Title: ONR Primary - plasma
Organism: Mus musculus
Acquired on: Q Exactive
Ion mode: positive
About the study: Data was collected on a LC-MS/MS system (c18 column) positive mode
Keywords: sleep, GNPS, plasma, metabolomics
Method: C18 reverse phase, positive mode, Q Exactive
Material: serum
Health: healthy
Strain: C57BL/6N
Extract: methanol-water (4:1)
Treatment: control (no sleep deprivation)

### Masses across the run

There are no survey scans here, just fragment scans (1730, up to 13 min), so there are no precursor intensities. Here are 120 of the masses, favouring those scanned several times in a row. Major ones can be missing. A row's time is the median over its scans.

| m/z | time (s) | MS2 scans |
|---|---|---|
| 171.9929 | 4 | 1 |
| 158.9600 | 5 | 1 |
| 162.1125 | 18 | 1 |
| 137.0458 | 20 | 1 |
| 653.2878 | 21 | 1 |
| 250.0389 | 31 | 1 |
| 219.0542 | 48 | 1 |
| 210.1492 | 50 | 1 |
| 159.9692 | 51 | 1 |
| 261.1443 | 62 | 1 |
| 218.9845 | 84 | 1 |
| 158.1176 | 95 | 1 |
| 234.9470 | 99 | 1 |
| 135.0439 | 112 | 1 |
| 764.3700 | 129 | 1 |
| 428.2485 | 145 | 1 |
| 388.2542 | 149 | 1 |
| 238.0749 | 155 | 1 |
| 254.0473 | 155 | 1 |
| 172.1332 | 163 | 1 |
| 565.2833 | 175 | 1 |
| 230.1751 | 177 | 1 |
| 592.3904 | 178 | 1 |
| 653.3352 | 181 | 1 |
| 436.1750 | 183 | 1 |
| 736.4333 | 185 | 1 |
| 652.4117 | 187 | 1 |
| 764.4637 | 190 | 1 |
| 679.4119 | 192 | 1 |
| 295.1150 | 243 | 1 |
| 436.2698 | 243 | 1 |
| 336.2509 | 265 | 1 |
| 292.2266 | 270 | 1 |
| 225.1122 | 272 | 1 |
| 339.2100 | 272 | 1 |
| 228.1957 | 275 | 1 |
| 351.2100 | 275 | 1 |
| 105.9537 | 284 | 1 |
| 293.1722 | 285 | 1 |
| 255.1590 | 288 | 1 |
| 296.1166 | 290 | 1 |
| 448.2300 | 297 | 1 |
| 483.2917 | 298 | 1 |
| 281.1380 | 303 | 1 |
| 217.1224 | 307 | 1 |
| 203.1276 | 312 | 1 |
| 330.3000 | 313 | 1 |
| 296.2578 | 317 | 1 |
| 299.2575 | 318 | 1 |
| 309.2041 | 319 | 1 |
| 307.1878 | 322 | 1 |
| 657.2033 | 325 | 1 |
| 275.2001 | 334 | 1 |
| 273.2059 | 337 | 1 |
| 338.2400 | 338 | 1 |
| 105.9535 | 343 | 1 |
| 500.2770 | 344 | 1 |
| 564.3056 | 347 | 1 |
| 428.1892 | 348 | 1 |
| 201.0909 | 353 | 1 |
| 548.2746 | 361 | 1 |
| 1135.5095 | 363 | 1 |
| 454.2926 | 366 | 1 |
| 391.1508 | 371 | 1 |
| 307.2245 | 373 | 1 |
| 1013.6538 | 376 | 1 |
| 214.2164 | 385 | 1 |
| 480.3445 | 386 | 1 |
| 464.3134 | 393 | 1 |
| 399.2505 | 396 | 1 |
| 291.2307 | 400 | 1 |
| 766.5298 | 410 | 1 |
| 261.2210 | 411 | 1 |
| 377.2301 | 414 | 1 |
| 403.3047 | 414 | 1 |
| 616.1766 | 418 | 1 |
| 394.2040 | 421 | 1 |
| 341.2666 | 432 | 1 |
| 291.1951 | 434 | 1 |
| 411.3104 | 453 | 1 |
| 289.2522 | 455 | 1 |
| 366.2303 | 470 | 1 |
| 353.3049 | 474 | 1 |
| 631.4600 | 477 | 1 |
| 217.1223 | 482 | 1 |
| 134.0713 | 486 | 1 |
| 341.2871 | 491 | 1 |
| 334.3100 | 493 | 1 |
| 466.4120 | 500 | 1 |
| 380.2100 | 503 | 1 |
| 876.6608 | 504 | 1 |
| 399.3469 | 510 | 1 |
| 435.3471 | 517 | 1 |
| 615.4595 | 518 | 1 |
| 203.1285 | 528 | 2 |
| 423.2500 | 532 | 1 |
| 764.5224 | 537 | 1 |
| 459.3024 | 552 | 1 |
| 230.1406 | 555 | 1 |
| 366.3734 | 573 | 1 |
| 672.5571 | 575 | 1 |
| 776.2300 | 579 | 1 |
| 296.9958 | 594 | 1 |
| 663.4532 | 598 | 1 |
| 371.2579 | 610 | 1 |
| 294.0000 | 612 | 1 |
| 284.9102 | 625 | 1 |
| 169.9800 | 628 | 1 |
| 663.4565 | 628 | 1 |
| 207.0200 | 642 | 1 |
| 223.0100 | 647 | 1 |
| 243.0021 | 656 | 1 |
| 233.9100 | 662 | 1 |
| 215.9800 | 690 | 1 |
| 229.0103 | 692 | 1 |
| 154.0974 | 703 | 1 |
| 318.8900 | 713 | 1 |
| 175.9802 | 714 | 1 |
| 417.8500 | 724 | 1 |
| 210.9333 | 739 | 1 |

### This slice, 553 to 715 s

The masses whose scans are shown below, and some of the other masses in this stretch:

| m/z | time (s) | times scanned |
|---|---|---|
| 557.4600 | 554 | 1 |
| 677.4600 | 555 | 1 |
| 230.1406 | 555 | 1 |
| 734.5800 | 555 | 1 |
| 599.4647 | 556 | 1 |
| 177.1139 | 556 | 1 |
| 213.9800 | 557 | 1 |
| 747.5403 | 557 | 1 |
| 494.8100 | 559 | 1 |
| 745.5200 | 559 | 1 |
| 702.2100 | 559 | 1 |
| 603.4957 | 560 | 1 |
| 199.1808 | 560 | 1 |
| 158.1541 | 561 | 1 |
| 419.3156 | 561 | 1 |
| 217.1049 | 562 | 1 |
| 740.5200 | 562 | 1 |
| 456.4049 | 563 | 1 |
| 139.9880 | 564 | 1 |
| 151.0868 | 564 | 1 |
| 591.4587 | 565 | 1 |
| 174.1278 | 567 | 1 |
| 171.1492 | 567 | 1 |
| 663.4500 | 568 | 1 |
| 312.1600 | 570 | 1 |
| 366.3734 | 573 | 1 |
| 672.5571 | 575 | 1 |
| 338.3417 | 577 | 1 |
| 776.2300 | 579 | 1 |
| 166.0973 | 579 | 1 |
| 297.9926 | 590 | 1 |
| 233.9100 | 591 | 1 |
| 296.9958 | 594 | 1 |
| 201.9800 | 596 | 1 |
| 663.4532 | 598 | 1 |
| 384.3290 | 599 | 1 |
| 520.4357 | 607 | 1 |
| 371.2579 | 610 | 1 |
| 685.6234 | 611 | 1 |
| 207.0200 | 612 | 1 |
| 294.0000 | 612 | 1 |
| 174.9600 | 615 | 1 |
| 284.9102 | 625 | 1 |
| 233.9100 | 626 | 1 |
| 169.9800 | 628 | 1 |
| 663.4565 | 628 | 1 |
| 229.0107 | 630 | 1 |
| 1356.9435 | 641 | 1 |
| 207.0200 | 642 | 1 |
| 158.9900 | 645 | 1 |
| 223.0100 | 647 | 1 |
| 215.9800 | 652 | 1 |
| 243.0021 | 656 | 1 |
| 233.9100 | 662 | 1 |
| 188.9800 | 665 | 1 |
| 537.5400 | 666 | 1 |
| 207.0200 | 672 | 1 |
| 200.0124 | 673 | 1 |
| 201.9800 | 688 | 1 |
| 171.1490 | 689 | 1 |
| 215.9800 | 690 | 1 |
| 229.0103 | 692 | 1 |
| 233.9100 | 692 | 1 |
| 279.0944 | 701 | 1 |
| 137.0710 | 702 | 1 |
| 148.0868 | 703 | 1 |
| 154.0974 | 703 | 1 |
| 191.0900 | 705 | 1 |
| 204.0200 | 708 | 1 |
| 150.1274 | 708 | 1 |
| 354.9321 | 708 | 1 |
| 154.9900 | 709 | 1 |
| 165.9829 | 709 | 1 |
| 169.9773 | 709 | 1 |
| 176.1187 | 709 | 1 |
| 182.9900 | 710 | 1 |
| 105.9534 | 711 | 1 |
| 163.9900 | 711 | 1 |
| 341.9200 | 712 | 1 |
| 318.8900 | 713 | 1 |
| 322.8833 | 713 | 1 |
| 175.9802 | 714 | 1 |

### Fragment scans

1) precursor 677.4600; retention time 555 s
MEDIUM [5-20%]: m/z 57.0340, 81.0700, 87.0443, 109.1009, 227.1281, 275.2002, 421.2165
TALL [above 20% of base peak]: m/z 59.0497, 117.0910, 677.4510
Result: By mass alone: 117.0910 C6H13O2+, 109.1009 C8H13+, 87.0443 C4H7O2+, 81.0700 C6H9+, 59.0497 C3H7O+, 57.0340 C3H5O+.

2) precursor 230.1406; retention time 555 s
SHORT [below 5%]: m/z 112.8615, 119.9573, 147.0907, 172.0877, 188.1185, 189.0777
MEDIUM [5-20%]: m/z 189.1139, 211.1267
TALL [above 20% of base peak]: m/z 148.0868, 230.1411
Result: The ion is C12H16N5+. A better scan would help confirm this. Confidence 0.92.
Assigned peaks:
- 148.0868 C8H10N3+ loss of C4H6N2
- 172.0877 C10H10N3+ loss of C2H6N2
- 188.1185 C11H14N3+ loss of CH2N2
- 189.1139 C10H13N4+ loss of C2H3N
- 230.1411 C12H16N5+ (precursor)

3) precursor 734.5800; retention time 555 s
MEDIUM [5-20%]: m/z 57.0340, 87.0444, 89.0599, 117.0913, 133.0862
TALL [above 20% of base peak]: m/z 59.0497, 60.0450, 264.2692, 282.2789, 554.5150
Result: Ion formula probably C40H80NO10+. A better scan would help confirm this. Confidence 0.69.
Assigned peaks:
- 57.0340 C3H5O+
- 59.0497 C3H7O+
- 60.0450 C2H6NO+
- 87.0444 C4H7O2+
- 117.0913 C6H13O2+
- 264.2692 C18H34N+
- 282.2789 C18H36NO+
- 554.5150 C34H68NO4+ loss of C6H12O6

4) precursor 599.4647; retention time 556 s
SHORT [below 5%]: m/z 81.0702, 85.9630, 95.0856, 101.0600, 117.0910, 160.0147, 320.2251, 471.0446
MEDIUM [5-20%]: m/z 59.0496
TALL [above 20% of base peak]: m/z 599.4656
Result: By mass alone: 117.0910 C6H13O2+, 101.0600 C5H9O2+, 95.0856 C7H11+, 81.0702 C6H9+, 59.0496 C3H7O+.

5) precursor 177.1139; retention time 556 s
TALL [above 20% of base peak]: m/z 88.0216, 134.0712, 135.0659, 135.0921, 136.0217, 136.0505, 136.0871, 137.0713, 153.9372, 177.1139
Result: Ion formula probably C9H13N4+. A better scan would help confirm this.

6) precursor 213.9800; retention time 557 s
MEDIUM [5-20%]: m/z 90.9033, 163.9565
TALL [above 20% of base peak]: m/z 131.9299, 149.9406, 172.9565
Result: Reads as inorganic or metal-containing ion. Confidence 0.80.

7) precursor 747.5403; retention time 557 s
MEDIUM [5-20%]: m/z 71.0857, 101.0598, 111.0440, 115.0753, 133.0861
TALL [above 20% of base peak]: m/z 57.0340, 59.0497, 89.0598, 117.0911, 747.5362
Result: Formula candidates: C44H75O9+ 0.86. Top candidate: [M+H]+ of C44H74O9. If C44H75O9+: fragment formulas: 117.0911 C6H13O2+, 115.0753 C6H11O2+, 111.0440 C6H7O2+, 101.0598 C5H9O2+, 71.0857 C5H11+, 59.0497 C3H7O+, 57.0340 C3H5O+.

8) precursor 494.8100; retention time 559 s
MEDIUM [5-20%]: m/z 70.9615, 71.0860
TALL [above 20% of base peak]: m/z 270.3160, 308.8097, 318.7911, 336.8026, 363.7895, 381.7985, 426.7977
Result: Reads as inorganic or metal-containing ion. Confidence 0.65.

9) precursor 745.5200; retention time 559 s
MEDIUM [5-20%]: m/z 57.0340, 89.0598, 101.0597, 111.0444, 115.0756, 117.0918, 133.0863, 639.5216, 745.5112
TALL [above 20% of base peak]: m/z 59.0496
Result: By mass alone: 133.0863 C6H13O3+, 115.0756 C6H11O2+, 111.0444 C6H7O2+, 101.0597 C5H9O2+, 89.0598 C4H9O2+, 59.0496 C3H7O+, 57.0340 C3H5O+. Formula candidates: C51H69O4+ 0.21.

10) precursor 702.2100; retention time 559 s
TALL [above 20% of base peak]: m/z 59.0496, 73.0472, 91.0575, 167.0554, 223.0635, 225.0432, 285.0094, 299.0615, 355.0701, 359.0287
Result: Reads as siloxane background ion. Confidence 0.95.

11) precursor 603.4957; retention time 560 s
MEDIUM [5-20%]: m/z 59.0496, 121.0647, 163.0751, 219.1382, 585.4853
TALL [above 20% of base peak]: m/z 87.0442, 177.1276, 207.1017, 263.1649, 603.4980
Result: Losses from the precursor: H2O to 585.4853. By mass alone: 121.0647 C8H9O+, 87.0442 C4H7O2+, 59.0496 C3H7O+. Formula candidates: C33H67N2O7+ 0.29; C36H68NaO5+ 0.29.

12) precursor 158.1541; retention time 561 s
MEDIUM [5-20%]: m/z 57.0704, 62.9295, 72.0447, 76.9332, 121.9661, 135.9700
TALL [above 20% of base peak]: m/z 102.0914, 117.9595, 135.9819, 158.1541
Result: C9H20NO+; most likely C9H19NO as [M+H]+. No structure assigned.

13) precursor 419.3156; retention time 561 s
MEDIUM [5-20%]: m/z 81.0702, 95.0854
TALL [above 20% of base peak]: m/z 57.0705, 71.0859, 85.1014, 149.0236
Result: Formula candidates: C26H43O4+ 0.86. Top candidate: [M+H]+ of C26H42O4. If C26H43O4+: assigned product ions: 149.0236 C8H5O3+, 95.0854 C7H11+, 85.1014 C6H13+, 81.0702 C6H9+, 71.0859 C5H11+, 57.0705 C4H9+.

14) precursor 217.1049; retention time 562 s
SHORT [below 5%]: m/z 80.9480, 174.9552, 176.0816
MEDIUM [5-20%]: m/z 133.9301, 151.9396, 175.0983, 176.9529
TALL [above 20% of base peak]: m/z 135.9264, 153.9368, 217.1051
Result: Reads as inorganic or metal-containing ion. A better scan would help confirm this. Confidence 0.78.

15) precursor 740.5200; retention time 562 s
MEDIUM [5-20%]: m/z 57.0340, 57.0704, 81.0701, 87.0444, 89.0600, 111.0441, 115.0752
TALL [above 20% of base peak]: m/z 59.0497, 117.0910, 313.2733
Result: Ion formula probably C41H75NO8P+. A better scan would help confirm this. Confidence 0.61.
Assigned peaks:
- 57.0340 C3H5O+
- 57.0704 C4H9+
- 59.0497 C3H7O+
- 81.0701 C6H9+
- 87.0444 C4H7O2+
- 111.0441 C6H7O2+
- 115.0752 C6H11O2+
- 117.0910 C6H13O2+
- 313.2733 C19H37O3+

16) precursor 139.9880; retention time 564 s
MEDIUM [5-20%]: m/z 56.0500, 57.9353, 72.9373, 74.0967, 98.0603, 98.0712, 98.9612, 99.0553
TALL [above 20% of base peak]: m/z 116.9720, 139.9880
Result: Probably not a sample metabolite as such: nickel adduct ion, NiC4H6N2+. Confidence 0.60.

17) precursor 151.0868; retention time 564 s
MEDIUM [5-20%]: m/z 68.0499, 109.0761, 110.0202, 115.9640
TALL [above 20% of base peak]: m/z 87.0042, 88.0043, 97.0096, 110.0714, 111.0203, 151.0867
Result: Ion formula probably C8H11N2O+. Some main peaks are unassigned, so the spectrum may be mixed.

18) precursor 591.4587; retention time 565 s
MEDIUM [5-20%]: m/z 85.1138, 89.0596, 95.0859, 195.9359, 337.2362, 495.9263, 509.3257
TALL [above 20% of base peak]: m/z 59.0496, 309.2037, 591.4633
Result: By mass alone: 95.0859 C7H11+, 89.0596 C4H9O2+, 59.0496 C3H7O+. Commonly read as 89.0596 (polyethylene glycol unit), though other structures fit.

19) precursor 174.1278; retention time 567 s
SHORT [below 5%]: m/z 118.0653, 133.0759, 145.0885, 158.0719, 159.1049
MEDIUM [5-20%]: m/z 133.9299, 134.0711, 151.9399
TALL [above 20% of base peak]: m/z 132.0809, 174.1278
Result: [M+H]+ of C12H15N; best candidate, uncertain: 2,2,4-Trimethyl-1,2-dihydroquinoline, CC1=CC(C)(C)Nc2ccccc21. Confidence 0.62.
Structure candidates for C12H15N [M+H]+, most likely first:
- 2,2,4-Trimethyl-1,2-dihydroquinoline, CC1=CC(C)(C)Nc2ccccc21: 62%
- other: 38%
Assigned peaks:
- 118.0653 C8H8N+ loss of C4H8
- 132.0809 C9H10N+ loss of C3H6
- 145.0885 C10H11N+•
- 159.1049 C11H13N+•
- 174.1278 C12H16N+ (precursor)

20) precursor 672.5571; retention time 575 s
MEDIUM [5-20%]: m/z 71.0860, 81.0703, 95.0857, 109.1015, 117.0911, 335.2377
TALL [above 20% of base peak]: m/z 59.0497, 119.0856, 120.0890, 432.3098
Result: By mass alone: 119.0856 C9H11+, 117.0911 C6H13O2+, 109.1015 C8H13+, 95.0857 C7H11+, 81.0703 C6H9+, 71.0860 C5H11+, 59.0497 C3H7O+.

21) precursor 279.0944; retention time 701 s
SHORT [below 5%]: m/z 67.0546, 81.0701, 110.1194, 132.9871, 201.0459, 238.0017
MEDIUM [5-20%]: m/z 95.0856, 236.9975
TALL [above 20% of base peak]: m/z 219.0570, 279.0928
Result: Ion formula probably C18H16OP+. A better scan would help confirm this.

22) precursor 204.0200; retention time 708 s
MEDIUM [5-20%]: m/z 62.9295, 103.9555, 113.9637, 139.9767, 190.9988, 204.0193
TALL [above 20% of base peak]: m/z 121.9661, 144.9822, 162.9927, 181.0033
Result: Reads as metal adduct ion. Confidence 0.71.

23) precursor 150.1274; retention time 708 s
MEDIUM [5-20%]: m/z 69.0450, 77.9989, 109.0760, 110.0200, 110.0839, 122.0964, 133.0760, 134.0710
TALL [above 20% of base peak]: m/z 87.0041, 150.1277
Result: The ion is C10H16N+. A better scan would help confirm this.

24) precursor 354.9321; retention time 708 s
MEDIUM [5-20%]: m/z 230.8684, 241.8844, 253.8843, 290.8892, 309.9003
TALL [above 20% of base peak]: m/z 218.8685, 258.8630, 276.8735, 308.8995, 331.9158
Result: Reads as inorganic or metal-containing ion. Confidence 0.80.

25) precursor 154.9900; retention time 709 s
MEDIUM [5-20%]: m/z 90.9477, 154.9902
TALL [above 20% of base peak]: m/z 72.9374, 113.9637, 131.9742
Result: Reads as inorganic or metal-containing ion. Confidence 0.80.

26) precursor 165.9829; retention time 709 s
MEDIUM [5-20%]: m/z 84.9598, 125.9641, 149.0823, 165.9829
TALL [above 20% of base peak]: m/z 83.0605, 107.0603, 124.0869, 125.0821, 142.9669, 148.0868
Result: Unknown.

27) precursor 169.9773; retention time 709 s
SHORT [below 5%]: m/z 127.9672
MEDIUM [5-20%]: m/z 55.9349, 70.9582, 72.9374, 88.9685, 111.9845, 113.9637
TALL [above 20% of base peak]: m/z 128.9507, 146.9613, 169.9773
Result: Reads as inorganic or metal-containing ion. Confidence 0.80.

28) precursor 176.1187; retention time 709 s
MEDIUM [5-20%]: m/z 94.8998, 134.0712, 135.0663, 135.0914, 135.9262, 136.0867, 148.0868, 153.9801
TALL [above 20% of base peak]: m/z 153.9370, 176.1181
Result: Ion formula probably C10H14N3+. A better scan would help confirm this.

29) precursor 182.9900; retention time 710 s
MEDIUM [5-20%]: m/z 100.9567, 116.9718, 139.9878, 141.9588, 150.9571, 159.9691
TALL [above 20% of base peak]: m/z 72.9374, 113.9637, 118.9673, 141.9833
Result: Reads as inorganic or metal-containing ion. Confidence 0.80.

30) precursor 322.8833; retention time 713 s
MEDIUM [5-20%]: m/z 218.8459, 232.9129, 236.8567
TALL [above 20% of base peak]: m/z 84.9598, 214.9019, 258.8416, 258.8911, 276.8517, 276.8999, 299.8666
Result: Reads as inorganic or metal-containing ion. Confidence 0.80.

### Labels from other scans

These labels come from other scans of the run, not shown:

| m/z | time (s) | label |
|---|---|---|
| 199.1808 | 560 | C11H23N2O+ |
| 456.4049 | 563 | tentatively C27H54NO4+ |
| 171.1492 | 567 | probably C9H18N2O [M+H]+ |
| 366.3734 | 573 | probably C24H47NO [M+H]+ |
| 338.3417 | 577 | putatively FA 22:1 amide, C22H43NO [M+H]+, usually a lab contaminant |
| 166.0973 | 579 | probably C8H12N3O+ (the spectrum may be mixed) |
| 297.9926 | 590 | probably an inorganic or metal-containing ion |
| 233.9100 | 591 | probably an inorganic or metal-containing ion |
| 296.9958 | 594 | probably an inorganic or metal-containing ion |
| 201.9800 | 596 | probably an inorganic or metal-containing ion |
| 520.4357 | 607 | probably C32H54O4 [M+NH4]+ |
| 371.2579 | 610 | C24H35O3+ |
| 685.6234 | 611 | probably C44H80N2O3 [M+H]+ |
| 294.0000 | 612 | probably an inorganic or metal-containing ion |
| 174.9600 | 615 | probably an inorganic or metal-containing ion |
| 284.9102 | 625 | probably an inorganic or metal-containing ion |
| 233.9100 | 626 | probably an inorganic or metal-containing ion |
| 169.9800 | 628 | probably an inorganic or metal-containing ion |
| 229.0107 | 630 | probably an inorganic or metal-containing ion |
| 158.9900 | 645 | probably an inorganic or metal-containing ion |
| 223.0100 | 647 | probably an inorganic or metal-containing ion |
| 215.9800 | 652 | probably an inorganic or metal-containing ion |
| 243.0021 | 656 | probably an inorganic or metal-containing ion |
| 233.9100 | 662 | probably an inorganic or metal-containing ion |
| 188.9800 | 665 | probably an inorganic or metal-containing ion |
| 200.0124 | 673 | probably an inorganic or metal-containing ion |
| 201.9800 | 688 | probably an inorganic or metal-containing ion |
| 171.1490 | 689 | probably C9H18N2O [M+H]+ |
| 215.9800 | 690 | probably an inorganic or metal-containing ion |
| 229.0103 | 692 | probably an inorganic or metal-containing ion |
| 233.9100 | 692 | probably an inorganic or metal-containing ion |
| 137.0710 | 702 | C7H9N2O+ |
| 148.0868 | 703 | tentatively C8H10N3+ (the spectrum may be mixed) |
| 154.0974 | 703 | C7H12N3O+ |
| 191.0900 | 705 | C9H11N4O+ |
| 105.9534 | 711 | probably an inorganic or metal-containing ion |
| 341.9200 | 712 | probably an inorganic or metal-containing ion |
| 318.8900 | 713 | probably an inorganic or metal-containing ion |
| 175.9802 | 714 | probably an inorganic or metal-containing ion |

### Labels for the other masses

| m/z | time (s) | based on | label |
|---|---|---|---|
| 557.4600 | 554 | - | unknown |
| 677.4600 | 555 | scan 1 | unknown |
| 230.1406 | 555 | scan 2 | probably C12H16N5+ |
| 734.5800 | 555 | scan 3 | tentatively C40H80NO10+ |
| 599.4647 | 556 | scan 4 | unknown |
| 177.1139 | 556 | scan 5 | tentatively C9H13N4+ |
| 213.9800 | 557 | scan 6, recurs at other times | probably an inorganic or metal-containing ion (perhaps background, or a peak's tail) |
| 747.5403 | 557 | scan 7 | unknown |
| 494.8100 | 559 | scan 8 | probably an inorganic or metal-containing ion |
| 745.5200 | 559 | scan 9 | unknown |
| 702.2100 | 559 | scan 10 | probably a siloxane background ion |
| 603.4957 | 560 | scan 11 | unknown |
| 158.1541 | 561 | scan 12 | probably C9H19NO [M+H]+ |
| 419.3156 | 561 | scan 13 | unknown |
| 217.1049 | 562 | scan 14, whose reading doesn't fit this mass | unknown |
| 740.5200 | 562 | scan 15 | tentatively C41H75NO8P+ |
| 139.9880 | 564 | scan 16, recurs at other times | probably a nickel adduct ion (perhaps background, or a peak's tail) |
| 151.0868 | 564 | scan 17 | tentatively C8H11N2O+ (the spectrum may be mixed) |
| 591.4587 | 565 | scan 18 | unknown |
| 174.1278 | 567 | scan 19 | tentatively 2,2,4-Trimethyl-1,2-dihydroquinoline, C12H15N [M+H]+, usually a lab contaminant |
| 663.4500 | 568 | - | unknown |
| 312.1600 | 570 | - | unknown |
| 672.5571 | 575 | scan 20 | unknown |
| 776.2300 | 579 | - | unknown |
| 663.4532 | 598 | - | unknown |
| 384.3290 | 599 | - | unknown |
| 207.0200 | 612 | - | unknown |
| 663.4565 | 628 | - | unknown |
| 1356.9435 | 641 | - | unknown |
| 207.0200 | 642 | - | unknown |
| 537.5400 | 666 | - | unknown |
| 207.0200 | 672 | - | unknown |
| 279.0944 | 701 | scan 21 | tentatively C18H16OP+ |
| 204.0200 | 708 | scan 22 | probably a metal adduct ion |
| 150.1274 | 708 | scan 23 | probably C10H16N+ |
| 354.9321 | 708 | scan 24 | probably an inorganic or metal-containing ion |
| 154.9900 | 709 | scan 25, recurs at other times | probably an inorganic or metal-containing ion (perhaps background, or a peak's tail) |
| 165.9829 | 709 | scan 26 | unknown |
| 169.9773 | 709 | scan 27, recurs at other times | probably an inorganic or metal-containing ion (perhaps background, or a peak's tail) |
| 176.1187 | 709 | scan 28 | tentatively C10H14N3+ |
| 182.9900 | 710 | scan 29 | probably an inorganic or metal-containing ion |
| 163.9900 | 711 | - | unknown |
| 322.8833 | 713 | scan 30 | probably an inorganic or metal-containing ion |